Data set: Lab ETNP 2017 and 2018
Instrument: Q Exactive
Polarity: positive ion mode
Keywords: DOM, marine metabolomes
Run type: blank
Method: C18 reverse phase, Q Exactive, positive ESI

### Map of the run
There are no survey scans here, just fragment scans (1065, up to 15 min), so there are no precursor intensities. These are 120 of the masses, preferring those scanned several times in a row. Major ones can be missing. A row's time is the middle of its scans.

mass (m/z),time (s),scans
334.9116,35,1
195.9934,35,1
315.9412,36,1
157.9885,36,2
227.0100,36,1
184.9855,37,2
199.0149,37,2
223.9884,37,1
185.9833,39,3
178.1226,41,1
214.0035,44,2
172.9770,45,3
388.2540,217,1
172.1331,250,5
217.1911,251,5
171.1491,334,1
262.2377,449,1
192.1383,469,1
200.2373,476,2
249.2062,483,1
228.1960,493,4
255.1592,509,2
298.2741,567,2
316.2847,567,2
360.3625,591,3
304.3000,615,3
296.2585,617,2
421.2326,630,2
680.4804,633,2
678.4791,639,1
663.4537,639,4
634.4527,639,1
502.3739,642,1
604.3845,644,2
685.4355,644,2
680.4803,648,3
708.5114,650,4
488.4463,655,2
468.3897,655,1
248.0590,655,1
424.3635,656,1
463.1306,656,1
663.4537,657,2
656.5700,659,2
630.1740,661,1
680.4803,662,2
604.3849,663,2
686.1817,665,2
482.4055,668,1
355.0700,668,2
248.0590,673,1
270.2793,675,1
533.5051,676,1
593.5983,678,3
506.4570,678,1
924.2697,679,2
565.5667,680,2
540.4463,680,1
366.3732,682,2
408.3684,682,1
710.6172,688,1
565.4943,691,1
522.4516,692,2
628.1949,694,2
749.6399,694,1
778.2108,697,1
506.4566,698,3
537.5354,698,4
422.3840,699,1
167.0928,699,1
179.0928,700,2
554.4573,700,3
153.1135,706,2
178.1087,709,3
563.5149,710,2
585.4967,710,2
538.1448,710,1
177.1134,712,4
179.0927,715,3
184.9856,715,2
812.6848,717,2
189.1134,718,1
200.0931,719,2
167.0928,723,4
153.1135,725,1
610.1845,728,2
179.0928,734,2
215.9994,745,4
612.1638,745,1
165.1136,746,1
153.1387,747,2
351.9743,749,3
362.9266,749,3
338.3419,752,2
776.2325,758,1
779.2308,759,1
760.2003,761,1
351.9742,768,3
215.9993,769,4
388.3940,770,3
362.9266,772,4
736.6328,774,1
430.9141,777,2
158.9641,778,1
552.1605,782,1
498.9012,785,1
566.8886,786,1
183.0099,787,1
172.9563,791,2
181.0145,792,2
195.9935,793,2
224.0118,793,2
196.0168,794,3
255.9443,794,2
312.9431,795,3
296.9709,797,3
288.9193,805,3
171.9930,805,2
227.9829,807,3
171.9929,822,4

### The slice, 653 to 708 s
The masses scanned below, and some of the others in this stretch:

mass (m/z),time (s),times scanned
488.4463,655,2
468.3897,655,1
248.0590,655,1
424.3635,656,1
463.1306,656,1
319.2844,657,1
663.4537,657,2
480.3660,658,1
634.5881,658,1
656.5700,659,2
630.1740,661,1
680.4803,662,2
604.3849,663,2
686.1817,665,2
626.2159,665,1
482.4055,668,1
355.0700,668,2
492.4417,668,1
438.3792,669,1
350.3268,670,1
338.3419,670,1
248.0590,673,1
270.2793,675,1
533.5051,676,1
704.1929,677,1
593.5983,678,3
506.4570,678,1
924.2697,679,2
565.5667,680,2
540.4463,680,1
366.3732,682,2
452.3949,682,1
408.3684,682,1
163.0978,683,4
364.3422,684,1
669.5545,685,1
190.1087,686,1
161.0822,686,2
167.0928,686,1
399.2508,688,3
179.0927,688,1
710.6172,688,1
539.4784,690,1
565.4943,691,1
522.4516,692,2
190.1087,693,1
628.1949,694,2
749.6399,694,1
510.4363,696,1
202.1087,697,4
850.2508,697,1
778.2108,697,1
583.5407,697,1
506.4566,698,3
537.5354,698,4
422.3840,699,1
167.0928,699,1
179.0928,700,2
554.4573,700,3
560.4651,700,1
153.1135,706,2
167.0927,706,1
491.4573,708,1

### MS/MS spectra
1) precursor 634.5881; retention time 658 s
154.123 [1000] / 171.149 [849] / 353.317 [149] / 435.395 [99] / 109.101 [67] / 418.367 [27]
Ranked ion formulas (unconfirmed): C39H76N3O3+, score 0.41. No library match.

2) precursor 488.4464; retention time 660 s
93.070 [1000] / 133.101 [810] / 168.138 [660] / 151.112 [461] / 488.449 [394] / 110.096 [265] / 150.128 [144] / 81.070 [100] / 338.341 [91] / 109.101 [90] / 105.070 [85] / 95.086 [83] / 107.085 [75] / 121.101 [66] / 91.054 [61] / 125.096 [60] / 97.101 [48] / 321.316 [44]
The ion is C32H58NO2+. Confidence 0.93.
Peak assignments: 488.449 = C32H58NO2+ precursor; 321.316 = C22H41O+; 168.138 = C10H18NO+; 151.112 = C10H15O+; 150.128 = C10H16N+; 133.101 = C10H13+; 125.096 = C8H13O+; 121.101 = C9H13+; 110.096 = C7H12N+; 109.101 = C8H13+; 107.085 = C8H11+; 105.070 = C8H9+; 97.101 = C7H13+; 95.086 = C7H11+; 93.070 = C7H9+; 91.054 = C7H7+; 81.070 = C6H9+

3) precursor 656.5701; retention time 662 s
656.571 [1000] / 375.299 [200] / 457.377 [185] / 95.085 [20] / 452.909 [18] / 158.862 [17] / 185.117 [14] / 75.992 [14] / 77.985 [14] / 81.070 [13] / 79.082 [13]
No confident formula. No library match.

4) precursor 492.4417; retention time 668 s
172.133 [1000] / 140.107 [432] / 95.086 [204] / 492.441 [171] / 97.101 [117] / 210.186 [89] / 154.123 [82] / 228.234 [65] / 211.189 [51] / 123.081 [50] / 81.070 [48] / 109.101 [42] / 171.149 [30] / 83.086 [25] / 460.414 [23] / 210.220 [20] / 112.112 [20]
The ion is C31H58NO3+. Confidence 0.96.
Peak assignments: 492.441 = C31H58NO3+ precursor; 210.186 = C13H24NO+; 172.133 = C9H18NO2+; 154.123 = C9H16NO+; 140.107 = C8H14NO+; 123.081 = C8H11O+; 109.101 = C8H13+; 97.101 = C7H13+; 95.086 = C7H11+; 81.070 = C6H9+

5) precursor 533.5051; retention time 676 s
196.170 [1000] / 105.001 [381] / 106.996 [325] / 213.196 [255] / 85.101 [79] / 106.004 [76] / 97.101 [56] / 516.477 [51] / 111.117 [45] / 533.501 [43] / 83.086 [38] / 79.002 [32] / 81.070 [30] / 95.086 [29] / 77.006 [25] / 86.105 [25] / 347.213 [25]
No confident formula. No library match.

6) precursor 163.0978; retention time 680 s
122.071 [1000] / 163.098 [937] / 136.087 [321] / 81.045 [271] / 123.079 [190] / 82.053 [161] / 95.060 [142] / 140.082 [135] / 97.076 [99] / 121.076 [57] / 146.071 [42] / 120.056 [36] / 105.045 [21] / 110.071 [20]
The ion is C8H11N4+. Confidence 1.00.
Peak assignments: 163.098 = C8H11N4+ precursor; 146.071 = C8H8N3+ loss of NH3; 136.087 = C7H10N3+ loss of HCN; 123.079 = C6H9N3+•; 122.071 = C6H8N3+ loss of C2H3N; 121.076 = C7H9N2+ loss of CH2N2; 97.076 = C5H9N2+ loss of C3H2N2; 95.060 = C5H7N2+ loss of C3H4N2; 81.045 = C4H5N2+ loss of C4H6N2

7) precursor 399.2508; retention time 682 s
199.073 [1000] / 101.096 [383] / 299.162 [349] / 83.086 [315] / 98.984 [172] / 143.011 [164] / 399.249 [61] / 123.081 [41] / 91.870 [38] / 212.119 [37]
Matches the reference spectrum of Tri(butoxyethyl)phosphate. Formula C18H39O7P, ion [M+H]+, structure CCCCOCCOP(=O)(OCCOCCCC)OCCOCCCC.
Peak assignments: 399.249 = C18H40O7P+ precursor; 299.162 = C12H28O6P+ (piece *OP(=O)(OCCOCCCC)OCCOCCCC); 199.073 = C6H16O5P+; 143.011 = C2H8O5P+; 101.096 = C6H13O+ (piece *CCOCCCC); 98.984 = H4O4P+; 83.086 = C6H11+

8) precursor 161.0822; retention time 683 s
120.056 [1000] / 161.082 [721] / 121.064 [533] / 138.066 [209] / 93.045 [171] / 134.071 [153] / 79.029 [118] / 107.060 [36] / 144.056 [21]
The ion is C8H9N4+. Confidence 1.00.
Peak assignments: 161.082 = C8H9N4+ precursor; 134.071 = C7H8N3+ loss of HCN; 121.064 = C6H7N3+•; 120.056 = C6H6N3+ loss of C2H3N; 93.045 = C5H5N2+ loss of C3H4N2; 79.029 = C4H3N2+ loss of C4H6N2

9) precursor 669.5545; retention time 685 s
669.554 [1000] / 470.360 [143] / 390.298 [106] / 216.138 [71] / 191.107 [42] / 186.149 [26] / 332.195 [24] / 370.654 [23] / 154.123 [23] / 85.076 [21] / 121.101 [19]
No confident formula. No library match.

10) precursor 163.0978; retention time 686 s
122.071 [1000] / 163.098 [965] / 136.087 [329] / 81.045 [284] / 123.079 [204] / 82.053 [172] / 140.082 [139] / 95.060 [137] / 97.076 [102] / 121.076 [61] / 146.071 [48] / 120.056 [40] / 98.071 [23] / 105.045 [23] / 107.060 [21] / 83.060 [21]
The ion is C8H11N4+. Confidence 1.00.
Peak assignments: 163.098 = C8H11N4+ precursor; 146.071 = C8H8N3+ loss of NH3; 136.087 = C7H10N3+ loss of HCN; 123.079 = C6H9N3+•; 122.071 = C6H8N3+ loss of C2H3N; 121.076 = C7H9N2+ loss of CH2N2; 120.056 = C6H6N3+ loss of C2H5N; 97.076 = C5H9N2+ loss of C3H2N2; 95.060 = C5H7N2+ loss of C3H4N2; 81.045 = C4H5N2+ loss of C4H6N2

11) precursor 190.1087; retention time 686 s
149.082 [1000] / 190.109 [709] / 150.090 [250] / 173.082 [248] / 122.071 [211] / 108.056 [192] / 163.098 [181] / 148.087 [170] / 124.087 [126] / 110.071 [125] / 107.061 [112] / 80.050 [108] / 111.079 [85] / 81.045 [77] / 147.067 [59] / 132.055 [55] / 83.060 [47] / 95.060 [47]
The ion is C9H12N5+. Confidence 0.99.
Peak assignments: 190.109 = C9H12N5+ precursor; 173.082 = C9H9N4+ loss of NH3; 163.098 = C8H11N4+ loss of HCN; 150.090 = C7H10N4+•; 149.082 = C7H9N4+ loss of C2H3N; 148.087 = C8H10N3+ loss of CH2N2; 147.067 = C7H7N4+ loss of C2H5N; 132.055 = C7H6N3+ loss of C2H6N2; 124.087 = C6H10N3+ loss of C3H2N2; 122.071 = C6H8N3+ loss of C3H4N2; 110.071 = C5H8N3+ loss of C4H4N2; 108.056 = C5H6N3+ loss of C4H6N2; 107.061 = C6H7N2+ loss of C3H5N3; 95.060 = C5H7N2+ loss of C4H5N3; 83.060 = C4H7N2+; 81.045 = C4H5N2+; 80.050 = C5H6N+

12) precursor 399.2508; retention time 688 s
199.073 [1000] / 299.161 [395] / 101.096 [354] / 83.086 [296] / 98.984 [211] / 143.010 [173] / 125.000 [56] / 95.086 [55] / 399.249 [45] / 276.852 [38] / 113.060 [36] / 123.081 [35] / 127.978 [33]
Level 3: C18H39O7P | [M+H]+ | Tri(butoxyethyl)phosphate or isomer | O(CCOCCCC)P(=O)(OCCOCCCC)OCCOCCCC.
Peak assignments: 399.249 = C18H40O7P+ precursor; 299.161 = C12H28O6P+; 199.073 = C6H16O5P+; 143.010 = C2H8O5P+; 125.000 = C2H6O4P+; 101.096 = C6H13O+; 98.984 = H4O4P+; 83.086 = C6H11+

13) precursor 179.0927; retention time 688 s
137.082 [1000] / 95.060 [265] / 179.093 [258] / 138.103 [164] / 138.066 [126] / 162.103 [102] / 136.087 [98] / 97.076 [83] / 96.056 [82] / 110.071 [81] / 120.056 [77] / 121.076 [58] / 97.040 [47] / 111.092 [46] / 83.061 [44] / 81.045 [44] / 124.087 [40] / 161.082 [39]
The ion is C8H11N4O+. Confidence 0.96.
Peak assignments: 179.093 = C8H11N4O+ precursor; 138.066 = C6H8N3O+ loss of C2H3N; 137.082 = C6H9N4+ loss of C2H2O; 136.087 = C7H10N3+ loss of HNCO; 121.076 = C7H9N2+ loss of CH2N2O; 120.056 = C6H6N3+ loss of C2H5NO; 111.092 = C6H11N2+ loss of C2N2O; 110.071 = C5H8N3+ loss of C3H3NO; 97.076 = C5H9N2+ loss of C3H2N2O; 97.040 = C4H5N2O+ loss of C4H6N2; 96.056 = C4H6N3+ loss of C4H5NO; 95.060 = C5H7N2+ loss of C3H4N2O; 83.061 = C4H7N2+ loss of C4H4N2O; 81.045 = C4H5N2+ loss of C4H6N2O

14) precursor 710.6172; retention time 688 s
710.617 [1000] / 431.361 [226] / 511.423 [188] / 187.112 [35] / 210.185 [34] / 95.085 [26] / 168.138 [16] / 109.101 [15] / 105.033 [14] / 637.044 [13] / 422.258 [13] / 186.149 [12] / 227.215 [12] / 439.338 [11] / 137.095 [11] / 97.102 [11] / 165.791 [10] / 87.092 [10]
No confident formula. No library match.

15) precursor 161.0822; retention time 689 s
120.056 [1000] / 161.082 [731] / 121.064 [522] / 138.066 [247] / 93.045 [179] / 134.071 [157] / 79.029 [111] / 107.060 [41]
The ion is C8H9N4+. Confidence 1.00.
Peak assignments: 161.082 = C8H9N4+ precursor; 134.071 = C7H8N3+ loss of HCN; 121.064 = C6H7N3+•; 120.056 = C6H6N3+ loss of C2H3N; 107.060 = C6H7N2+ loss of C2H2N2; 93.045 = C5H5N2+ loss of C3H4N2; 79.029 = C4H3N2+ loss of C4H6N2

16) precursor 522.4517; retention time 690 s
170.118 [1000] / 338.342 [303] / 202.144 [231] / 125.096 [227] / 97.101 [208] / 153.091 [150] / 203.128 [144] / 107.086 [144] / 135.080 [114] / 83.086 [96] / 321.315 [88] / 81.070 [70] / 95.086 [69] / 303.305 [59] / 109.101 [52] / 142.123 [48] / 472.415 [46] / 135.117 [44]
The ion is C32H60NO4+. Confidence 0.99.
Peak assignments: 472.415 = C31H54NO2+; 338.342 = C22H44NO+; 321.315 = C22H41O+; 303.305 = C22H39+; 203.128 = C10H19O4+; 202.144 = C10H20NO3+; 170.118 = C9H16NO2+; 153.091 = C9H13O2+; 142.123 = C8H16NO+; 135.117 = C10H15+; 135.080 = C9H11O+; 125.096 = C8H13O+; 109.101 = C8H13+; 107.086 = C8H11+; 97.101 = C7H13+; 95.086 = C7H11+; 83.086 = C6H11+; 81.070 = C6H9+

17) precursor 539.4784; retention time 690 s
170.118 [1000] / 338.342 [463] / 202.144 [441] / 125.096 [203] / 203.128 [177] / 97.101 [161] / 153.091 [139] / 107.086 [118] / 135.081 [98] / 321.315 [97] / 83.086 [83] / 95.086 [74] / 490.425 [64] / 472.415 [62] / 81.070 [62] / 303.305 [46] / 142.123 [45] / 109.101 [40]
Best ion formula, uncertain: C32H63N2O4+. Confidence 0.80.
Peak assignments: 490.425 = C31H56NO3+; 472.415 = C31H54NO2+; 338.342 = C22H44NO+; 321.315 = C22H41O+; 303.305 = C22H39+; 203.128 = C10H19O4+; 202.144 = C10H20NO3+; 170.118 = C9H16NO2+; 153.091 = C9H13O2+; 142.123 = C8H16NO+; 135.081 = C9H11O+; 125.096 = C8H13O+; 109.101 = C8H13+; 107.086 = C8H11+; 97.101 = C7H13+; 95.086 = C7H11+; 83.086 = C6H11+; 81.070 = C6H9+

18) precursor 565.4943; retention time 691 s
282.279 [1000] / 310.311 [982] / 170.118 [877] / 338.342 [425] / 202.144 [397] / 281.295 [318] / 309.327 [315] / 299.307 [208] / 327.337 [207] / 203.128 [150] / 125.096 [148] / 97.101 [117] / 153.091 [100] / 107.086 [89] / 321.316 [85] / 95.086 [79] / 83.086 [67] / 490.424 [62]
Best ion formula, uncertain: C34H65N2O4+. Confidence 0.78.
Peak assignments: 338.342 = C22H44NO+; 327.337 = C20H43N2O+; 321.316 = C22H41O+; 310.311 = C20H40NO+; 309.327 = C20H41N2+; 299.307 = C18H39N2O+; 282.279 = C18H36NO+; 281.295 = C18H37N2+; 203.128 = C10H19O4+; 202.144 = C10H20NO3+; 170.118 = C9H16NO2+; 153.091 = C9H13O2+; 125.096 = C8H13O+; 107.086 = C8H11+; 97.101 = C7H13+; 95.086 = C7H11+; 83.086 = C6H11+

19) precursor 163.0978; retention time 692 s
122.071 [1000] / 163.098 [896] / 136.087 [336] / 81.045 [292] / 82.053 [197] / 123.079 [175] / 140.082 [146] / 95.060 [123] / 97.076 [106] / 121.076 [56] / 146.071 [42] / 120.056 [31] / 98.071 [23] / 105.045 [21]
The ion is C8H11N4+. Confidence 1.00.
Peak assignments: 163.098 = C8H11N4+ precursor; 146.071 = C8H8N3+ loss of NH3; 136.087 = C7H10N3+ loss of HCN; 123.079 = C6H9N3+•; 122.071 = C6H8N3+ loss of C2H3N; 121.076 = C7H9N2+ loss of CH2N2; 97.076 = C5H9N2+ loss of C3H2N2; 95.060 = C5H7N2+ loss of C3H4N2; 81.045 = C4H5N2+ loss of C4H6N2

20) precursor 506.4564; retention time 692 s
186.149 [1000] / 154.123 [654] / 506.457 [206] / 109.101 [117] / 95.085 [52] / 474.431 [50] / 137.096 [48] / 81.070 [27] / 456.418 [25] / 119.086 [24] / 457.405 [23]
The ion is C32H60NO3+. Confidence 0.99.
Peak assignments: 506.457 = C32H60NO3+ precursor; 474.431 = C31H56NO2+ loss of CH4O; 186.149 = C10H20NO2+; 154.123 = C9H16NO+; 137.096 = C9H13O+; 109.101 = C8H13+; 95.085 = C7H11+

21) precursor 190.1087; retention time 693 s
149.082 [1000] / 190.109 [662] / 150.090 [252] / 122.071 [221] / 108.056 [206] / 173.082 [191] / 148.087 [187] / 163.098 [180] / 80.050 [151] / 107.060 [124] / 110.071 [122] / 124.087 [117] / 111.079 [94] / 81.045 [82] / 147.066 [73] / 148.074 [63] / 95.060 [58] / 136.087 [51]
The ion is C9H12N5+. Confidence 0.99.
Peak assignments: 190.109 = C9H12N5+ precursor; 173.082 = C9H9N4+ loss of NH3; 163.098 = C8H11N4+ loss of HCN; 150.090 = C7H10N4+•; 149.082 = C7H9N4+ loss of C2H3N; 148.087 = C8H10N3+ loss of CH2N2; 147.066 = C7H7N4+ loss of C2H5N; 136.087 = C7H10N3+ loss of C2H2N2; 124.087 = C6H10N3+ loss of C3H2N2; 122.071 = C6H8N3+ loss of C3H4N2; 110.071 = C5H8N3+ loss of C4H4N2; 108.056 = C5H6N3+ loss of C4H6N2; 107.060 = C6H7N2+ loss of C3H5N3; 95.060 = C5H7N2+ loss of C4H5N3; 81.045 = C4H5N2+; 80.050 = C5H6N+

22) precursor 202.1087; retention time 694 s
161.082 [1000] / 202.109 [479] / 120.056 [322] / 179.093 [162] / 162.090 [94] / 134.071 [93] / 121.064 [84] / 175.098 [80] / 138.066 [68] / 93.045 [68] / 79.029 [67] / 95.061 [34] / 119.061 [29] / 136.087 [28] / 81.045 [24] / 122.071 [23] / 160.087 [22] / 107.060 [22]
The ion is C10H12N5+. Confidence 0.99.
Peak assignments: 202.109 = C10H12N5+ precursor; 175.098 = C9H11N4+ loss of HCN; 161.082 = C8H9N4+ loss of C2H3N; 134.071 = C7H8N3+ loss of C3H4N2; 120.056 = C6H6N3+ loss of C4H6N2; 93.045 = C5H5N2+; 79.029 = C4H3N2+

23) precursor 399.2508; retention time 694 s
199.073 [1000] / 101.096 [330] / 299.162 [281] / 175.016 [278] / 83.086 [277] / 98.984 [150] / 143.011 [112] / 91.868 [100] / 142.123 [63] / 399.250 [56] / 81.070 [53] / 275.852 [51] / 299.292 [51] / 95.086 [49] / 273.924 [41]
[M+H]+ of C18H39O7P. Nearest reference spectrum Tri(butoxyethyl)phosphate, CCCCOCCOP(=O)(OCCOCCCC)OCCOCCCC; the fit is partial, so an isomer is as likely.
Peak assignments: 399.250 = C18H40O7P+ precursor; 299.162 = C12H28O6P+; 199.073 = C6H16O5P+; 143.011 = C2H8O5P+; 101.096 = C6H13O+; 98.984 = H4O4P+; 83.086 = C6H11+

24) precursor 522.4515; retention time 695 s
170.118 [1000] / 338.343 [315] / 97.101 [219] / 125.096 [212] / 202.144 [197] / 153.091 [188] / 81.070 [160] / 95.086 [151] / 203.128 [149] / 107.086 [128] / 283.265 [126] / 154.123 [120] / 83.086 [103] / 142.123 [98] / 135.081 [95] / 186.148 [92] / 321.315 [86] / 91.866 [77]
The ion is C32H60NO4+. Confidence 0.99.
Peak assignments: 338.343 = C22H44NO+; 321.315 = C22H41O+; 203.128 = C10H19O4+; 202.144 = C10H20NO3+; 170.118 = C9H16NO2+; 154.123 = C9H16NO+; 153.091 = C9H13O2+; 142.123 = C8H16NO+; 135.081 = C9H11O+; 125.096 = C8H13O+; 107.086 = C8H11+; 97.101 = C7H13+; 95.086 = C7H11+; 83.086 = C6H11+; 81.070 = C6H9+

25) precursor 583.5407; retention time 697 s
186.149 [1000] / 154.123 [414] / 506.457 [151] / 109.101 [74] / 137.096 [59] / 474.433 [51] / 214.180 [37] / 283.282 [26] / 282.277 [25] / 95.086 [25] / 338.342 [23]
Ranked ion formulas (unconfirmed): C35H71N2O4+, score 0.69. Under C35H71N2O4+: assigned product ions: 506.457 C32H60NO3+, 186.149 C10H20NO2+, 154.123 C9H16NO+, 137.096 C9H13O+, 109.101 C8H13+. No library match.

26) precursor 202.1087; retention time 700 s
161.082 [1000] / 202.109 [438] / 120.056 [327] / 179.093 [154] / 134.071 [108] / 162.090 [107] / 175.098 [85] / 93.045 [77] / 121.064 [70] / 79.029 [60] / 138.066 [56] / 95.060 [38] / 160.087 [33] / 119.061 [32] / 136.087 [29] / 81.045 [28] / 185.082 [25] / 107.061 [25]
The ion is C10H12N5+. Confidence 0.99.
Peak assignments: 202.109 = C10H12N5+ precursor; 175.098 = C9H11N4+ loss of HCN; 162.090 = C8H10N4+•; 161.082 = C8H9N4+ loss of C2H3N; 134.071 = C7H8N3+ loss of C3H4N2; 120.056 = C6H6N3+ loss of C4H6N2; 93.045 = C5H5N2+; 79.029 = C4H3N2+

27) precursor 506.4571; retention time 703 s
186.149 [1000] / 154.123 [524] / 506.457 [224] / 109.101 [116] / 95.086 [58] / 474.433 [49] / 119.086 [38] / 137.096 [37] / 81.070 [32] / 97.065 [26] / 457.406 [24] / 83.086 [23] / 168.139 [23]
The ion is C32H60NO3+. Confidence 0.99.
Peak assignments: 506.457 = C32H60NO3+ precursor; 474.433 = C31H56NO2+ loss of CH4O; 186.149 = C10H20NO2+; 154.123 = C9H16NO+; 109.101 = C8H13+; 95.086 = C7H11+

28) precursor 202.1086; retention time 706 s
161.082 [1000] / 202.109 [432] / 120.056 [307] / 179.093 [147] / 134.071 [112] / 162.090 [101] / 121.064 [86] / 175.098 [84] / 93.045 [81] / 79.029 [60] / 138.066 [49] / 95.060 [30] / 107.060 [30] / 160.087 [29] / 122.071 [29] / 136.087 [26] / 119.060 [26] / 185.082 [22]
The ion is C10H12N5+. Confidence 0.99.
Peak assignments: 202.109 = C10H12N5+ precursor; 175.098 = C9H11N4+ loss of HCN; 162.090 = C8H10N4+•; 161.082 = C8H9N4+ loss of C2H3N; 134.071 = C7H8N3+ loss of C3H4N2; 120.056 = C6H6N3+ loss of C4H6N2; 93.045 = C5H5N2+; 79.029 = C4H3N2+

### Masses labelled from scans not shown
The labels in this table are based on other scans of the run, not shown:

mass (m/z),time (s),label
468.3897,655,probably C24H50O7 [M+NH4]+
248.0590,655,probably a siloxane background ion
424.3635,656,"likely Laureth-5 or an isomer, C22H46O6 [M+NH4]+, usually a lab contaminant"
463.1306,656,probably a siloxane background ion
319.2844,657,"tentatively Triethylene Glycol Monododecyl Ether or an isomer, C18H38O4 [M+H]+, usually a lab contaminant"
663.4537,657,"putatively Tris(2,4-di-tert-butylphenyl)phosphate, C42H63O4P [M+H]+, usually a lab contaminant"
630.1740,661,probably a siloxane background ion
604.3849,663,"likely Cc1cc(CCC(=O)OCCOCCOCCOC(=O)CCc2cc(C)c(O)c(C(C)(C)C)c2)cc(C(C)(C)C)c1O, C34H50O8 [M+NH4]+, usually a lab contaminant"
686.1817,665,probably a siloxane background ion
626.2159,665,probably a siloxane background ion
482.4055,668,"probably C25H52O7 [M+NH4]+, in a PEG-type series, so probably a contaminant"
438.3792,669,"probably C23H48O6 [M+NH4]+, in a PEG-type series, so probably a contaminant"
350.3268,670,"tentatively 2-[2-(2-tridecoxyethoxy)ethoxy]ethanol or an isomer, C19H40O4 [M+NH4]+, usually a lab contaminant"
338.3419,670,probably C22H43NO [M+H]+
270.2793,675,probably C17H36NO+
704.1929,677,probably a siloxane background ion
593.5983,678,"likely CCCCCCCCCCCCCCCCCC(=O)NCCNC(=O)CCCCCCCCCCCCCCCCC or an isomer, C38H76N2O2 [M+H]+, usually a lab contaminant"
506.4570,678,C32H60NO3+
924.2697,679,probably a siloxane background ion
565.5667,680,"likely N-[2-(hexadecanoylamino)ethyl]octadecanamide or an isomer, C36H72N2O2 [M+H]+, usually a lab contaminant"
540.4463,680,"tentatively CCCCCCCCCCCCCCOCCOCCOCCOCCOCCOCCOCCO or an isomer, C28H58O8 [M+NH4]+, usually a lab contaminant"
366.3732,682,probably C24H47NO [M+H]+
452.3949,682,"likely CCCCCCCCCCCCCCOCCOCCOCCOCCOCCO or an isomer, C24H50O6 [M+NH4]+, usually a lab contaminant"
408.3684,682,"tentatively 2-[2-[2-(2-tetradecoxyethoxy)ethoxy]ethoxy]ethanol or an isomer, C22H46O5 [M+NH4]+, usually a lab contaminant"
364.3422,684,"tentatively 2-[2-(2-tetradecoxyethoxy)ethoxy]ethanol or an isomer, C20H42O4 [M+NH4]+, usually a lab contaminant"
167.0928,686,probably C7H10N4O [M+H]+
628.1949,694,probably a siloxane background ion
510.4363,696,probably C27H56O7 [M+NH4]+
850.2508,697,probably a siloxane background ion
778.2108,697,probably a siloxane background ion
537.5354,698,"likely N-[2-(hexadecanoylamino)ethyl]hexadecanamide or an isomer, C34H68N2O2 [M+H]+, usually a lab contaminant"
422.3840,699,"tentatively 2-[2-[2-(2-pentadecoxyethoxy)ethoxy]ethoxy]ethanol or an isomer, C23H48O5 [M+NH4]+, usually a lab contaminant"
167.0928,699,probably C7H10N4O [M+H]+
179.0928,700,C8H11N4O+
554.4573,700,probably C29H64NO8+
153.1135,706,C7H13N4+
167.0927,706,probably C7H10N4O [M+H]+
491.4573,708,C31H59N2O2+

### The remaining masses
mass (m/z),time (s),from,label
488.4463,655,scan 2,C32H58NO2+
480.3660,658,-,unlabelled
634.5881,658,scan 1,unlabelled
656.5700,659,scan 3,unlabelled
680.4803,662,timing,"probably [M+NH4]+ of the molecule that gives 663.4537 (putatively Tris(2,4-di-tert-butylphenyl)phosphate), usually a lab contaminant"
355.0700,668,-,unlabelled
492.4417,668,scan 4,C31H58NO3+
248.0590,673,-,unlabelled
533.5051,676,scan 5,unlabelled
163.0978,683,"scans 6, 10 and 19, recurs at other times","C8H11N4+ (perhaps background, or a peak's tail)"
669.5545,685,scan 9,unlabelled
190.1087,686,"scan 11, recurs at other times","C9H12N5+ (perhaps background, or a peak's tail)"
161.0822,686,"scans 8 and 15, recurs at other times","C8H9N4+ (perhaps background, or a peak's tail)"
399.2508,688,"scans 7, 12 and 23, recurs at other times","putatively Tri(butoxyethyl)phosphate, C18H39O7P [M+H]+, usually a lab contaminant (perhaps background, or a peak's tail)"
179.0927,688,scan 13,C8H11N4O+
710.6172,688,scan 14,unlabelled
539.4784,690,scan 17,tentatively C32H63N2O4+
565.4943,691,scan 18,tentatively C34H65N2O4+
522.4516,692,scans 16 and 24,C32H60NO4+
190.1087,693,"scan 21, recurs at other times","C9H12N5+ (perhaps background, or a peak's tail)"
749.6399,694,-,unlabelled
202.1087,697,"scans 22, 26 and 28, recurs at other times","C10H12N5+ (perhaps background, or a peak's tail)"
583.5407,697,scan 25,unlabelled
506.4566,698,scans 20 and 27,C32H60NO3+
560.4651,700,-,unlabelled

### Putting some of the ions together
- At 657 s, 2 masses probably come from one molecule, putatively Tris(2,4-di-tert-butylphenyl)phosphate (C42H63O4P), usually a lab contaminant: 663.4537 [M+H]+ and 680.4803 [M+NH4]+.